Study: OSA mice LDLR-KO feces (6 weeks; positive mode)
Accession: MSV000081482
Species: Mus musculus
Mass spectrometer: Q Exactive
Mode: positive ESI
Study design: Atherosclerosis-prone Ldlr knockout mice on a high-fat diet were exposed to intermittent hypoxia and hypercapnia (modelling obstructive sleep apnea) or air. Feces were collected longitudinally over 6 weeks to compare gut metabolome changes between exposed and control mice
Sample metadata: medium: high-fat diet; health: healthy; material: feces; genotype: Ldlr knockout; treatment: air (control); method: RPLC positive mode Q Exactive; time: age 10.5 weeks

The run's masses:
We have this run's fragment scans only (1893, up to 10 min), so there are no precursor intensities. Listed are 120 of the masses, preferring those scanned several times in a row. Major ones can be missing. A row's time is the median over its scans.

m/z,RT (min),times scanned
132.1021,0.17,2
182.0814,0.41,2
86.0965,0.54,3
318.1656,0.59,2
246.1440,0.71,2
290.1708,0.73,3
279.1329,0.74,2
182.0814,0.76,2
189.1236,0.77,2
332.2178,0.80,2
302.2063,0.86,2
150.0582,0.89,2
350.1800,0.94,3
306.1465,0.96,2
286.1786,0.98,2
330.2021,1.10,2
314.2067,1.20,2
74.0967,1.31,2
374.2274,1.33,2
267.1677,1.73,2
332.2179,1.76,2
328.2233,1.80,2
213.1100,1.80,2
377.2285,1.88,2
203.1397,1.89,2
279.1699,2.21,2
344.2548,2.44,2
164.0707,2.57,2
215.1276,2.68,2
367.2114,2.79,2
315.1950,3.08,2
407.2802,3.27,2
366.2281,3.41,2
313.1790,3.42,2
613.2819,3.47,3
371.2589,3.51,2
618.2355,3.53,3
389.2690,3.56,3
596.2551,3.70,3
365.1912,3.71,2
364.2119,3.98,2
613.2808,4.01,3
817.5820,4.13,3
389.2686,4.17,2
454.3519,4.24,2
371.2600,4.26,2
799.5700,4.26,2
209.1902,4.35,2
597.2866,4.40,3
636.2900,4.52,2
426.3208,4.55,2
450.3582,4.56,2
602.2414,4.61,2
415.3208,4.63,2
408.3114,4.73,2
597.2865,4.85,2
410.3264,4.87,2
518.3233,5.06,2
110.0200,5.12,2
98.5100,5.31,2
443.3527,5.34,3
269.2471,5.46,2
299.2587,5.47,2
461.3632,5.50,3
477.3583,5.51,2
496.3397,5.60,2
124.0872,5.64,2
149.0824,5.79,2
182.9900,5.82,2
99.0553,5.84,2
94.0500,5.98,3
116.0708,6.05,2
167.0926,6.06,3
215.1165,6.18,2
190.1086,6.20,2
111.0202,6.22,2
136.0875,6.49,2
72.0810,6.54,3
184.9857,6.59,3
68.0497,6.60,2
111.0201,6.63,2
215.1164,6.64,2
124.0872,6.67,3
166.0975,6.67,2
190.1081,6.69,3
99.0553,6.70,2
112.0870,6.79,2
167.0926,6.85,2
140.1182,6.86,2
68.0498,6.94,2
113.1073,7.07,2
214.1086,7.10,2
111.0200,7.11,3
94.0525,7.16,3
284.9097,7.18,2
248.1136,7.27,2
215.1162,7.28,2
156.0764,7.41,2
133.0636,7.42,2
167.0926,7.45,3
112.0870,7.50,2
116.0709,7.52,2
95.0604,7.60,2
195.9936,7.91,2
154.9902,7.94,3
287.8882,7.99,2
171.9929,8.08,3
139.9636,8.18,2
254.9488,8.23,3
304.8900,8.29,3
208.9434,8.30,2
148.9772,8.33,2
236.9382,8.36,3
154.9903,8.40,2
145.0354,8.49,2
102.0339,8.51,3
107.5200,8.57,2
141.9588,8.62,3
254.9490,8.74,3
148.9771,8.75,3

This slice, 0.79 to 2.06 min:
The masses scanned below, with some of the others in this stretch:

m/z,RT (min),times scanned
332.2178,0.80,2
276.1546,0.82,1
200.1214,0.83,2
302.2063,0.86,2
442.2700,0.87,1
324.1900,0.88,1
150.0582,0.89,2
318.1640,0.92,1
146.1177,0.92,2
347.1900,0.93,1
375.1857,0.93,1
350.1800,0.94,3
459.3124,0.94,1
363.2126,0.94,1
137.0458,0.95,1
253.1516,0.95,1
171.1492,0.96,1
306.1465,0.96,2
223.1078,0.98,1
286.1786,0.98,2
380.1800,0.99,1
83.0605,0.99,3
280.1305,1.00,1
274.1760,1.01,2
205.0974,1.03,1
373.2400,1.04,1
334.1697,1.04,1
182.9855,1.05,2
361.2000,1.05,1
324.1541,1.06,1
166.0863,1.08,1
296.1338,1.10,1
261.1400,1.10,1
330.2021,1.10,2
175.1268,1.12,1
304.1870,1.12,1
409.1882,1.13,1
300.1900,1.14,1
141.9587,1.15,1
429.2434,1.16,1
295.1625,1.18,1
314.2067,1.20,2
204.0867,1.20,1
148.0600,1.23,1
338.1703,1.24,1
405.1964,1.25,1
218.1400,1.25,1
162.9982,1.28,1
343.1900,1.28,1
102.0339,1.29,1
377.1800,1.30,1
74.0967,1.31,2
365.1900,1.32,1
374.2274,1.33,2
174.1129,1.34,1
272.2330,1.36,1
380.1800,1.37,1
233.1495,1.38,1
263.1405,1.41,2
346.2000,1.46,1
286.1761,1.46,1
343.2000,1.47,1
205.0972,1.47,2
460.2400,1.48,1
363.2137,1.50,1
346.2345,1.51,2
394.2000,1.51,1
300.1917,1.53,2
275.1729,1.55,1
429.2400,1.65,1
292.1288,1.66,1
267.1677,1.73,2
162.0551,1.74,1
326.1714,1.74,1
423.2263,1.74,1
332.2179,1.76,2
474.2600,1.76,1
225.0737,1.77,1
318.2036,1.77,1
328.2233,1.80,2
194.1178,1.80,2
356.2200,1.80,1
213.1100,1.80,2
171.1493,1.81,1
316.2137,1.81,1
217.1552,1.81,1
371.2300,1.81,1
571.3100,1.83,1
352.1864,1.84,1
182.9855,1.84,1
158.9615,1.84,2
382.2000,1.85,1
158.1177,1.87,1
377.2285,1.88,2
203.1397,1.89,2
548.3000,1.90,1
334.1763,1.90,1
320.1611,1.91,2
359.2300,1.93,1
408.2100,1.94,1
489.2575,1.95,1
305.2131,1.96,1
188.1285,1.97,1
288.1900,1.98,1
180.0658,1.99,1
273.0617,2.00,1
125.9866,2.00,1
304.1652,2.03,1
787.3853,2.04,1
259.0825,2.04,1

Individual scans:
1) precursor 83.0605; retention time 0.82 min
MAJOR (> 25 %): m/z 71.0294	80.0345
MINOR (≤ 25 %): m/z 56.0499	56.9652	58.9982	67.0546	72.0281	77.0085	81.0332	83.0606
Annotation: Ion formula probably C4H7N2+. This scan alone may not settle the call. Some main peaks are unassigned, so the spectrum may be mixed.

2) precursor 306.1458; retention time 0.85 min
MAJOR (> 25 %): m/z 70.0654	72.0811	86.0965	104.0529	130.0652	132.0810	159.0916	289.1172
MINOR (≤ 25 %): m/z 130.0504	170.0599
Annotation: Ion formula probably C15H20N3O4+. This scan alone may not settle the call.
Candidates for C15H19N3O4 [M+H]+, with the chance of each:
- tryptophylthreonine, CC(O)C(NC(=O)C(N)Cc1c[nH]c2ccccc12)C(=O)O, p=24%
- none of these, p=76%

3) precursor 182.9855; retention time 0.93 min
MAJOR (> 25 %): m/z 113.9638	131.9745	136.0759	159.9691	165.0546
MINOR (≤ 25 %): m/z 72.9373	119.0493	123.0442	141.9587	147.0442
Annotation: Probably not a sample metabolite as such: iron adduct ion, FeC5H7N2O2+.

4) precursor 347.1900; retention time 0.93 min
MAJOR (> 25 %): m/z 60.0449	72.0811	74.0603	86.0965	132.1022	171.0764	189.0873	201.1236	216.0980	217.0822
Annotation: Assigned ions: 217.0822 C8H13N2O5+, 189.0873 C7H13N2O4+, 86.0965 C5H12N+. Likely formula C14H26N4O6 ([M+H]+, ion C14H27N4O6+).

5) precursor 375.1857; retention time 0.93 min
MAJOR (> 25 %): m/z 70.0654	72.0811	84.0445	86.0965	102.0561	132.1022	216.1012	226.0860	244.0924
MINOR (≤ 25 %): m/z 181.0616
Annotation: Fragment formulas: 132.1022 C6H14NO2+, 86.0965 C5H12N+. Likely formula C15H26N4O7 ([M+H]+, ion C15H27N4O7+).
Candidates for C15H26N4O7 [M+H]+, with the chance of each:
- Glu-Asn-Ile, CCC(C)C(NC(=O)C(CC(N)=O)NC(=O)C(N)CCC(=O)O)C(=O)O, p=6%
- Gln-Asp-Ile, CCC(C)C(NC(=O)C(CC(=O)O)NC(=O)C(N)CCC(N)=O)C(=O)O, p=4%
- none of these, p=90%

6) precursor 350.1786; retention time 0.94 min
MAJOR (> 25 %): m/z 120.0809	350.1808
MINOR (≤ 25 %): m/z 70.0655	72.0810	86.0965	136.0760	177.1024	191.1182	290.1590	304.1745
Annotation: Mass differences fit CH2O2 to 304.1745, C2H4O2 to 290.1590. Fragments with one fitting formula: 120.0809 C8H10N+, 86.0965 C5H12N+, 72.0810 C4H10N+, 70.0655 C4H8N+.

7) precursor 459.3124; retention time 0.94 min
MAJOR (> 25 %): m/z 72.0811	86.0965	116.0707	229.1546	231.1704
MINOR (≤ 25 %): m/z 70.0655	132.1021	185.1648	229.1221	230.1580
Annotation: Fragments with one fitting formula: 116.0707 C5H10NO2+, 86.0965 C5H12N+, 72.0811 C4H10N+, 70.0655 C4H8N+.

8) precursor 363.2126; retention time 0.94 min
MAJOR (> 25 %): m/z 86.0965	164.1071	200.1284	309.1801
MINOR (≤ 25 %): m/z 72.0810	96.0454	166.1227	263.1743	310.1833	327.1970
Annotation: Fragments: 309.1801 C16H25N2O4+, 164.1071 C10H14NO+, 86.0965 C5H12N+. Likely formula C16H30N2O7 ([M+H]+, ion C16H31N2O7+).

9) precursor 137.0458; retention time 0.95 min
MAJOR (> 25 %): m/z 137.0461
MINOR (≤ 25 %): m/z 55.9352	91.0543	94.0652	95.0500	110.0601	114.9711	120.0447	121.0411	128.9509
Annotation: Ion formula probably C5H5N4O+. This scan alone may not settle the call.

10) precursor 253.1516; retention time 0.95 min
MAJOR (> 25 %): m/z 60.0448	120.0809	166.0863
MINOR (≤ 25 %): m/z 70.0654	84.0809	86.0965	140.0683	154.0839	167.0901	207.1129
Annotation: Fragments with one fitting formula: 86.0965 C5H12N+, 84.0809 C5H10N+, 70.0654 C4H8N+, 60.0448 C2H6NO+.

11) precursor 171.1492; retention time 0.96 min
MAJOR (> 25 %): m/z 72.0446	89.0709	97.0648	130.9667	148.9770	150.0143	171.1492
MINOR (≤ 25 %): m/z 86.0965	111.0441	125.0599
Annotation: Fragments: 97.0648 C6H9O+, 89.0709 C3H9N2O+, 86.0965 C5H12N+, 72.0446 C3H6NO+. Composition C9H19N2O+; not identified further.

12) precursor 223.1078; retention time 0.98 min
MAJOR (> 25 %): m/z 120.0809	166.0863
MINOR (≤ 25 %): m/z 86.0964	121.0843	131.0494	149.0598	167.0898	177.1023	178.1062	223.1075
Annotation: Losses: CH2O2 (formic acid (or H2O + CO)) to 177.1023. Diagnostic: 120.0809 phenylalanine immonium. [M+H]+ of Glycyl-L-phenylalanine (C11H14N2O3); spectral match. NCC(=O)NC(Cc1ccccc1)C(=O)O. Belongs to Carboxylic acids and derivatives.

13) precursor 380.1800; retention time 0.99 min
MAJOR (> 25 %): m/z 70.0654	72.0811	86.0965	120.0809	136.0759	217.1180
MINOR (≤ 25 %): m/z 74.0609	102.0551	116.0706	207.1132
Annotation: Fragments: 217.1180 C9H17N2O4+, 136.0759 C8H10NO+, 120.0809 C8H10N+, 70.0654 C4H8N+. Likely formula C18H25N3O6 ([M+H]+, ion C18H26N3O6+).
Candidates for C18H25N3O6 [M+H]+, with the chance of each:
- Tyr-Thr-Pro, CC(O)C(NC(=O)C(N)Cc1ccc(O)cc1)C(=O)N1CCCC1C(=O)O, p=16%
- Thr-Tyr-Pro, CC(O)C(N)C(=O)NC(Cc1ccc(O)cc1)C(=O)N1CCCC1C(=O)O, p=6%
- none of these, p=78%

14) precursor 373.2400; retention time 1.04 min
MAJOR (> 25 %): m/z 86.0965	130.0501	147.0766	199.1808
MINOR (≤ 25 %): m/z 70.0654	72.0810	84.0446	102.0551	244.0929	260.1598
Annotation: Fragments with one fitting formula: 130.0501 C5H8NO3+, 102.0551 C4H8NO2+, 86.0965 C5H12N+, 84.0446 C4H6NO+, 72.0810 C4H10N+.

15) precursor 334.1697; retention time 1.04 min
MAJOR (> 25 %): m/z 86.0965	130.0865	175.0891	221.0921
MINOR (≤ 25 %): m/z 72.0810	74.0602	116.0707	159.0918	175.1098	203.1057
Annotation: Fragments with one fitting formula: 159.0918 C10H11N2+, 116.0707 C5H10NO2+, 86.0965 C5H12N+, 74.0602 C3H8NO+, 72.0810 C4H10N+.

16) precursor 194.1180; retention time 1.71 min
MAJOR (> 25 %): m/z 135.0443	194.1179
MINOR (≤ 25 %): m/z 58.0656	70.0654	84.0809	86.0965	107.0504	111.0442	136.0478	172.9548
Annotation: Assigned ions: 135.0443 C8H7O2+, 111.0442 C6H7O2+, 86.0965 C5H12N+, 84.0809 C5H10N+, 70.0654 C4H8N+, 58.0656 C3H8N+. Likely formula C11H15NO2 ([M+H]+, ion C11H16NO2+).

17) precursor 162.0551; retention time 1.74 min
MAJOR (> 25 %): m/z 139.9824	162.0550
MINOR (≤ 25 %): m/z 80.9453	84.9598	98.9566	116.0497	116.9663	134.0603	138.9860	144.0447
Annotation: Assigned product ions: 144.0447 C9H6NO+, 134.0603 C8H8NO+, 116.0497 C8H6N+. Likely formula C9H7NO2 ([M+H]+, ion C9H8NO2+).

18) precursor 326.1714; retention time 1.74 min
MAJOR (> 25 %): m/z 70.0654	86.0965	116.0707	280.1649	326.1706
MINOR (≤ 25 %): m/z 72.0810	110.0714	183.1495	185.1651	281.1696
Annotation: Likely formula C15H23N3O5 ([M+H]+, ion C15H24N3O5+).

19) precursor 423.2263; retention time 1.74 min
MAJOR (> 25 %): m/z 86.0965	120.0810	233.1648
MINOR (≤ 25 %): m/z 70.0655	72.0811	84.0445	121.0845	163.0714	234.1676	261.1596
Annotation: Fragments with one fitting formula: 120.0810 C8H10N+, 86.0965 C5H12N+, 84.0445 C4H6NO+, 72.0811 C4H10N+, 70.0655 C4H8N+.

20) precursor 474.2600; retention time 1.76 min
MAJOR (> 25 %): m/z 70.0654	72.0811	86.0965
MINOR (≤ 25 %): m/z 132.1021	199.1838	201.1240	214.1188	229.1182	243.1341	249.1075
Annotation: Assigned ions: 86.0965 C5H12N+, 72.0811 C4H10N+. Ion formula probably C20H36N5O8+.

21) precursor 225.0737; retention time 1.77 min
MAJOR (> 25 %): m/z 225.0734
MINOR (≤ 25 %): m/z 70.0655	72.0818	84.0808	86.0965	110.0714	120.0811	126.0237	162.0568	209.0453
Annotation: Fragments with one fitting formula: 120.0811 C8H10N+, 70.0655 C4H8N+.

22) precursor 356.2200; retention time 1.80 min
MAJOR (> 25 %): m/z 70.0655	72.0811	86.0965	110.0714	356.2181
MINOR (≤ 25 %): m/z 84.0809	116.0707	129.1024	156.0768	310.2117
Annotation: Formula candidates: C17H30N3O5+, score 0.23. Fragments with one fitting formula: 116.0707 C5H10NO2+, 86.0965 C5H12N+, 84.0809 C5H10N+, 72.0811 C4H10N+, 70.0655 C4H8N+.

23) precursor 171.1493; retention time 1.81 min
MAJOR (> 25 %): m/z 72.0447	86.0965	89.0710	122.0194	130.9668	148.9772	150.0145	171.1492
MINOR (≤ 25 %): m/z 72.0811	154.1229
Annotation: Fragments: 89.0710 C3H9N2O+, 86.0965 C5H12N+, 72.0447 C3H6NO+. Tentatively 3-Cyclohexyl-1,1-dimethylurea, CN(C)C(=O)NC1CCCCC1 or a related isomer (C9H18N2O, [M+H]+).
Candidates for C9H18N2O [M+H]+, with the chance of each:
- 3-Cyclohexyl-1,1-dimethylurea, CN(C)C(=O)NC1CCCCC1, p=29%
- none of these, p=71%

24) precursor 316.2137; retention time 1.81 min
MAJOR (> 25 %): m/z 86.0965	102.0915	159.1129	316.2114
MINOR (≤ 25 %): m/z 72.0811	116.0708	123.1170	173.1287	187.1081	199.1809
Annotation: Fragments with one fitting formula: 123.1170 C9H15+, 116.0708 C5H10NO2+, 86.0965 C5H12N+, 72.0811 C4H10N+.

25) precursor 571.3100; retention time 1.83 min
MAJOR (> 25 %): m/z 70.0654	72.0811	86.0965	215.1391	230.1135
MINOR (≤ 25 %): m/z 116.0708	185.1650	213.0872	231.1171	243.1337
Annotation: Ion formula probably C25H43N6O9+. This spectrum alone may not be enough to confirm it.

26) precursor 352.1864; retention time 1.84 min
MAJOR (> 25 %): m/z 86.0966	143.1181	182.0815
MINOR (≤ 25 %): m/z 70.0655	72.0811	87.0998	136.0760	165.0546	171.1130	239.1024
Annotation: Assigned product ions: 182.0815 C9H12NO3+, 171.1130 C8H15N2O2+, 143.1181 C7H15N2O+, 136.0760 C8H10NO+, 86.0966 C5H12N+, 72.0811 C4H10N+. Likely formula C17H25N3O5 ([M+H]+, ion C17H26N3O5+).
Candidates for C17H25N3O5 [M+H]+, with the chance of each:
- Gly-Leu-Tyr, CC(C)CC(NC(=O)CN)C(=O)NC(Cc1ccc(O)cc1)C(=O)O, p=7%
- Gly-Ile-Tyr, CCC(C)C(NC(=O)CN)C(=O)NC(Cc1ccc(O)cc1)C(=O)O, p=6%
- Ile-Gly-Tyr, CCC(C)C(N)C(=O)NCC(=O)NC(Cc1ccc(O)cc1)C(=O)O, p=6%
- Leu-Gly-Tyr, CC(C)CC(N)C(=O)NCC(=O)NC(Cc1ccc(O)cc1)C(=O)O, p=5%
- none of these, p=76%

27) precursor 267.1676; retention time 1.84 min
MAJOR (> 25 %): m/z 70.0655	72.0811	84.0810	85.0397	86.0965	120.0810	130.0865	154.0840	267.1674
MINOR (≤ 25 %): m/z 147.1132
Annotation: Likely formula C12H24N2O3 ([M+Na]+, ion C12H24N2NaO3+). Class: Carboxylic acids and derivatives. This scan alone may not settle the call.
Candidates for C12H24N2O3 [M+Na]+, with the chance of each:
- Isoleucylisoleucine, CCC(C)C(N)C(=O)NC(C(=O)O)C(C)CC, p=5%
- H-Ile-Leu-OH, CCC(C)C(N)C(=O)NC(CC(C)C)C(=O)O, p=3%
- Leucylleucine, CC(C)CC(N)C(=O)NC(CC(C)C)C(=O)O, p=3%
- none of these, p=89%

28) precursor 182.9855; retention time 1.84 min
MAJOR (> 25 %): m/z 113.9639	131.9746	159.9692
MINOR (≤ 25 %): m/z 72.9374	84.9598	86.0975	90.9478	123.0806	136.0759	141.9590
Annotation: Probably not a sample metabolite as such: iron adduct ion, FeC5H7N2O2+.

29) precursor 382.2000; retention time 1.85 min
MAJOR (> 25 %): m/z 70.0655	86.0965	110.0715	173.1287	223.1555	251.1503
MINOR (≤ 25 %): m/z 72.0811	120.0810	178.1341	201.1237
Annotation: Ion formula probably C18H28N3O6+. This scan alone may not settle the call.
Candidates for C18H27N3O6 [M+H]+, with the chance of each:
- Tyr-Thr-Val, CC(C)C(NC(=O)C(NC(=O)C(N)Cc1ccc(O)cc1)C(C)O)C(=O)O, p=22%
- none of these, p=78%

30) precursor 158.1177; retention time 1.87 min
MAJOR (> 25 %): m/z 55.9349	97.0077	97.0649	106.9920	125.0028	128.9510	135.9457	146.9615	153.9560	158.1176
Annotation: Ion formula probably C8H16NO2+. This scan alone may not settle the call. Some main peaks are unassigned, so the spectrum may be mixed.

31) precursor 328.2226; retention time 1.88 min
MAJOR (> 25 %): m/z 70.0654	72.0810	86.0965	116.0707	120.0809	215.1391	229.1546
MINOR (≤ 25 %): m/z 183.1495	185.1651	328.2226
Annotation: Fragment formulas: 120.0809 C8H10N+, 70.0654 C4H8N+. Likely formula C16H29N3O4 ([M+H]+, ion C16H30N3O4+). Class: Carboxylic acids and derivatives.
Candidates for C16H29N3O4 [M+H]+, with the chance of each:
- Ile-Val-Pro, CCC(C)C(N)C(=O)NC(C(=O)N1CCCC1C(=O)O)C(C)C, p=9%
- Ile-Pro-Val, CCC(C)C(N)C(=O)N1CCCC1C(=O)NC(C(=O)O)C(C)C, p=7%
- Val-Ile-Pro, CCC(C)C(NC(=O)C(N)C(C)C)C(=O)N1CCCC1C(=O)O, p=3%
- none of these, p=81%

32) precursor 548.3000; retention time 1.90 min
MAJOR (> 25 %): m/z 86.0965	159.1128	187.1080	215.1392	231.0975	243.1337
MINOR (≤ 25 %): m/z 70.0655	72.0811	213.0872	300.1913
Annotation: Formula candidates: C25H46N3O8S+, score 0.10. Fragments with one fitting formula: 86.0965 C5H12N+, 72.0811 C4H10N+, 70.0655 C4H8N+.

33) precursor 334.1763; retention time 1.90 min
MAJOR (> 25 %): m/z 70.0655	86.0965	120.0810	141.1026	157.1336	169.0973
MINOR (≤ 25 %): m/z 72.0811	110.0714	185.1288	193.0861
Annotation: Ion formula probably C17H24N3O4+. This ion alone may not settle the call.

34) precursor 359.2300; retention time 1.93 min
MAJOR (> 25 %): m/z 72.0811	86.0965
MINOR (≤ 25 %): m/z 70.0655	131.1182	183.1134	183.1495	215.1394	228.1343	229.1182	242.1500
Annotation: Fragment formulas: 86.0965 C5H12N+, 72.0811 C4H10N+, 70.0655 C4H8N+. Tentatively Ile-Gln-Val, CCC(C)C(N)C(=O)NC(CCC(N)=O)C(=O)NC(C(=O)O)C(C)C or a related isomer (C16H30N4O5, [M+H]+). Class: Carboxylic acids and derivatives.
Candidates for C16H30N4O5 [M+H]+, with the chance of each:
- Ile-Gln-Val, CCC(C)C(N)C(=O)NC(CCC(N)=O)C(=O)NC(C(=O)O)C(C)C, p=38%
- Leu-Gln-Val, CC(C)CC(N)C(=O)NC(CCC(N)=O)C(=O)NC(C(=O)O)C(C)C, p=11%
- none of these, p=51%

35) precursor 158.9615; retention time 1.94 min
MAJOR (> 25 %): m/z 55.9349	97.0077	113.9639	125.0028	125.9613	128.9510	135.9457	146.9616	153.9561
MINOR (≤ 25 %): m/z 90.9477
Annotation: Reads as salt cluster ion.

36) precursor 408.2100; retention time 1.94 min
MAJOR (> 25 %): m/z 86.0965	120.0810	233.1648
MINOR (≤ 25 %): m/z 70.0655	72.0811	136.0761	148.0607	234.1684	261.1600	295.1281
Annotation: Assigned ions: 261.1600 C15H21N2O2+, 233.1648 C14H21N2O+, 120.0810 C8H10N+, 86.0965 C5H12N+, 72.0811 C4H10N+, 70.0655 C4H8N+. Likely formula C20H29N3O6 ([M+H]+, ion C20H30N3O6+). Class: Polypeptides.
Candidates for C20H29N3O6 [M+H]+, with the chance of each:
- Ile-Phe-Glu, CCC(C)C(N)C(=O)NC(Cc1ccccc1)C(=O)NC(CCC(=O)O)C(=O)O, p=17%
- Leu-Phe-Glu, CC(C)CC(N)C(=O)NC(Cc1ccccc1)C(=O)NC(CCC(=O)O)C(=O)O, p=12%
- none of these, p=71%

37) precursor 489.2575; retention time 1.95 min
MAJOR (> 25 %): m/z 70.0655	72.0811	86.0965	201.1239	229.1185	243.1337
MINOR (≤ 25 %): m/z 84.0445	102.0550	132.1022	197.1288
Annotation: Likely formula C21H36N4O9 ([M+H]+, ion C21H37N4O9+). This scan alone may not settle the call.

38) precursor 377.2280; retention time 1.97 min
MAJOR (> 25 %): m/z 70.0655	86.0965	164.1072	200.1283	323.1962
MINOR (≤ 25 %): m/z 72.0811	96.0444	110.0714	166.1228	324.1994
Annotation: Peaks explained: 323.1962 C17H27N2O4+, 86.0965 C5H12N+. Likely formula C17H32N2O7 ([M+H]+, ion C17H33N2O7+).

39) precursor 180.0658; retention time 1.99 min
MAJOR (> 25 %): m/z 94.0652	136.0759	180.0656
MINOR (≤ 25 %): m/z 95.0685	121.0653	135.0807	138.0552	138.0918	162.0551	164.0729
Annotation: Fragment formulas: 136.0759 C8H10NO+, 94.0652 C6H8N+. [M+H]+ of C9H9NO3, probably 4-Acetamidobenzoic acid, CC(=O)Nc1ccc(C(=O)O)cc1. Class: Benzene and substituted derivatives.
Candidates for C9H9NO3 [M+H]+, with the chance of each:
- 4-Acetamidobenzoic acid, CC(=O)Nc1ccc(C(=O)O)cc1, p=86%
- none of these, p=14%

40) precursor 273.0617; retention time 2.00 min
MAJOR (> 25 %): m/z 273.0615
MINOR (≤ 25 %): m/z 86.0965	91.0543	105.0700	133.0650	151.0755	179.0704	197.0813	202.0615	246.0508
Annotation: Fragment formulas: 246.0508 C11H8N3O4+, 202.0615 C10H8N3O2+. Likely formula C12H8N4O4 ([M+H]+, ion C12H9N4O4+).

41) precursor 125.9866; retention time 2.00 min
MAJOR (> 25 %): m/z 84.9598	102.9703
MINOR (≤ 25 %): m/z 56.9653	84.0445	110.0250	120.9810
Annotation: Probably not a sample metabolite as such: calcium adduct ion, CaC3H4NO2+.

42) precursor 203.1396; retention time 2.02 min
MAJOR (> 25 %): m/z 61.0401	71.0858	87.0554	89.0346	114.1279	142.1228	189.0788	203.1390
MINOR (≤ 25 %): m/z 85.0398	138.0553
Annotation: Fragment formulas: 142.1228 C8H16NO+, 114.1279 C7H16N+, 89.0346 C2H5N2O2+, 87.0554 C3H7N2O+. Likely formula C9H18N2O3 ([M+H]+, ion C9H19N2O3+).

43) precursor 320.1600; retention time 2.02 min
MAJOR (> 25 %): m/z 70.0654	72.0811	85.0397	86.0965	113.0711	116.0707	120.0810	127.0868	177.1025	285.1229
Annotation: Likely formula C16H21N3O4 ([M+H]+, ion C16H22N3O4+). This scan alone may not settle the call.
Candidates for C16H21N3O4 [M+H]+, with the chance of each:
- Gly-Phe-Pro, NCC(=O)NC(Cc1ccccc1)C(=O)N1CCCC1C(=O)O, p=27%
- Gly-Pro-Phe, NCC(=O)N1CCCC1C(=O)NC(Cc1ccccc1)C(=O)O, p=12%
- none of these, p=61%

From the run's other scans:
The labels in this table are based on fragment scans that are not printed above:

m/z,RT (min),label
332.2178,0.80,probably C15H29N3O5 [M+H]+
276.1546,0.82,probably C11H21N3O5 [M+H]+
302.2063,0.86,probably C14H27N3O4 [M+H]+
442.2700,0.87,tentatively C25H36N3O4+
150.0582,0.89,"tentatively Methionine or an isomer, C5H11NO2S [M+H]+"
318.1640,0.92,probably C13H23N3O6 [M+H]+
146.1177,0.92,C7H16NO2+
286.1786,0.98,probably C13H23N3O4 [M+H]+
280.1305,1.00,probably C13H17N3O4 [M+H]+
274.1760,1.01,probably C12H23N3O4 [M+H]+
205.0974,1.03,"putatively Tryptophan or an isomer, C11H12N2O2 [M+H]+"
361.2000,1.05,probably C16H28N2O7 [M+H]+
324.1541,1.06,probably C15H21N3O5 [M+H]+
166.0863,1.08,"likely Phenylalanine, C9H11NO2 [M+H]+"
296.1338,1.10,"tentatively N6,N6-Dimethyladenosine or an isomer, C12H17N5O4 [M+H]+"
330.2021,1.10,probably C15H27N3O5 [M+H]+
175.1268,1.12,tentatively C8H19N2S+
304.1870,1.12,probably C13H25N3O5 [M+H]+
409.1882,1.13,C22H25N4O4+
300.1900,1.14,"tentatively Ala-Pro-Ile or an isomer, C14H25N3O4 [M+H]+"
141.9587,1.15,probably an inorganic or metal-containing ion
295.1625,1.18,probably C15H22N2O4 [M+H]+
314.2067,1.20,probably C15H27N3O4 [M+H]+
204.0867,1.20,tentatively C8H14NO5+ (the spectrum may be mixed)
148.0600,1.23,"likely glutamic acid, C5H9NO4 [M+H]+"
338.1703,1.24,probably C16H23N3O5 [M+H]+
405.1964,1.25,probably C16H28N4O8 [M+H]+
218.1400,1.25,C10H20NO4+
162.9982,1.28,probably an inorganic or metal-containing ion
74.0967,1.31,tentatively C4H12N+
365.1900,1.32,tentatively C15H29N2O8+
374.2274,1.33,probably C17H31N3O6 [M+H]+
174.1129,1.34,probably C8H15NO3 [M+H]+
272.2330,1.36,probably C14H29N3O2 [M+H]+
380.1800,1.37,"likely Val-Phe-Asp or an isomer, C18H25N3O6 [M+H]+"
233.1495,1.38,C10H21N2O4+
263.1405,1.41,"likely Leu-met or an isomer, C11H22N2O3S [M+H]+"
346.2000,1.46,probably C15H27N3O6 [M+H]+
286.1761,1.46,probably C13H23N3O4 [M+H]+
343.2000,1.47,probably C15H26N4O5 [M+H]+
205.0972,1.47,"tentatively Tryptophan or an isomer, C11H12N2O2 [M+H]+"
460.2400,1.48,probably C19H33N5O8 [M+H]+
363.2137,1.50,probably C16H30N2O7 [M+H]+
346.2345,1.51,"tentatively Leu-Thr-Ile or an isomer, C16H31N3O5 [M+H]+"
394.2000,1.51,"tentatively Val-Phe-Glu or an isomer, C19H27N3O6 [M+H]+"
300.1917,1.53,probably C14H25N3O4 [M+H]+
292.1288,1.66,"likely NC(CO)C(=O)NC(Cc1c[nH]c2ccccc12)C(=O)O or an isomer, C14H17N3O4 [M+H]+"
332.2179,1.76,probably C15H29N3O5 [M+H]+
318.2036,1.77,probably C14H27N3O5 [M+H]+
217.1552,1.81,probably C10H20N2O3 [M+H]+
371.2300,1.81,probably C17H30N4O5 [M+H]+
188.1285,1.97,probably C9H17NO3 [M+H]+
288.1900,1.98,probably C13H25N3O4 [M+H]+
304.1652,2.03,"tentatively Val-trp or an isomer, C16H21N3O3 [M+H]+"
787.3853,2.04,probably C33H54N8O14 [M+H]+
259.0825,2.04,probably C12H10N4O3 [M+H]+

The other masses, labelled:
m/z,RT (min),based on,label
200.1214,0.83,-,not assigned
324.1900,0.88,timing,probably [M+Na]+ of the molecule that gives 302.2063 (C14H27N3O4)
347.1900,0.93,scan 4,probably C14H26N4O6 [M+H]+
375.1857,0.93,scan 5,probably C15H26N4O7 [M+H]+
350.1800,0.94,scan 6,not assigned
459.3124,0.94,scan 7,not assigned
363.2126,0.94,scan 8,probably C16H30N2O7 [M+H]+
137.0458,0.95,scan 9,tentatively C5H5N4O+
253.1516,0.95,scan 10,not assigned
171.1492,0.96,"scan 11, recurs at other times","probably C9H19N2O+ (perhaps background, or a peak's tail)"
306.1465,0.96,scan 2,tentatively C15H20N3O4+
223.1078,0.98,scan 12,"putatively Glycyl-L-phenylalanine, C11H14N2O3 [M+H]+"
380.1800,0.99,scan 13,probably C18H25N3O6 [M+H]+
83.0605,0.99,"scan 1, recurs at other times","tentatively C4H7N2+ (the spectrum may be mixed) (perhaps background, or a peak's tail)"
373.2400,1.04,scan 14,not assigned
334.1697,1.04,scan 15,not assigned
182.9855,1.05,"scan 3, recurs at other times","probably an iron adduct ion (perhaps background, or a peak's tail)"
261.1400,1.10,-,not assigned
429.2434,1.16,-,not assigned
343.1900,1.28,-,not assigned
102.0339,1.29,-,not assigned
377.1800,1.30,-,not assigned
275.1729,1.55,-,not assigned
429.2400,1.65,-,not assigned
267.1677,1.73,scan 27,probably C12H24N2O3 [M+Na]+
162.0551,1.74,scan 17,probably C9H7NO2 [M+H]+
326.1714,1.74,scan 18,probably C15H23N3O5 [M+H]+
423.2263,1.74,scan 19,not assigned
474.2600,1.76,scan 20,tentatively C20H36N5O8+
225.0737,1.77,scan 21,not assigned
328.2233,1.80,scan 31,probably C16H29N3O4 [M+H]+
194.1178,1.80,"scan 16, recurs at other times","probably C11H15NO2 [M+H]+ (perhaps background, or a peak's tail)"
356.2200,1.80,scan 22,not assigned
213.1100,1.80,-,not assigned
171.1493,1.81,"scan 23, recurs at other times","tentatively 3-Cyclohexyl-1,1-dimethylurea or an isomer, C9H18N2O [M+H]+ (perhaps background, or a peak's tail)"
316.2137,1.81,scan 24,not assigned
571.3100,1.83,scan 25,tentatively C25H43N6O9+
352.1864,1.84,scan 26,probably C17H25N3O5 [M+H]+
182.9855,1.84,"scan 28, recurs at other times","probably an iron adduct ion (perhaps background, or a peak's tail)"
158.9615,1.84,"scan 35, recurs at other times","probably a salt cluster ion (perhaps background, or a peak's tail)"
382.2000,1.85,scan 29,tentatively C18H28N3O6+
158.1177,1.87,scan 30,tentatively C8H16NO2+ (the spectrum may be mixed)
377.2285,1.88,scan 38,probably C17H32N2O7 [M+H]+
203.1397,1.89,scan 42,probably C9H18N2O3 [M+H]+
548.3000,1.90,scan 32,not assigned
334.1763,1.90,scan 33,tentatively C17H24N3O4+
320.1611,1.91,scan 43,probably C16H21N3O4 [M+H]+
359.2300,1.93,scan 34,"tentatively Ile-Gln-Val or an isomer, C16H30N4O5 [M+H]+"
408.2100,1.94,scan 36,probably C20H29N3O6 [M+H]+
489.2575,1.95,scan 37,probably C21H36N4O9 [M+H]+
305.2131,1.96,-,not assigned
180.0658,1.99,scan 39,"likely 4-Acetamidobenzoic acid, C9H9NO3 [M+H]+"
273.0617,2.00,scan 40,probably C12H8N4O4 [M+H]+
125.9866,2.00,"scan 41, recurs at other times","probably a calcium adduct ion (perhaps background, or a peak's tail)"

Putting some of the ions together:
- At 0.86 min, 2 masses probably come from one molecule, C14H27N3O4: 302.2063 [M+H]+ and 324.1900 [M+Na]+.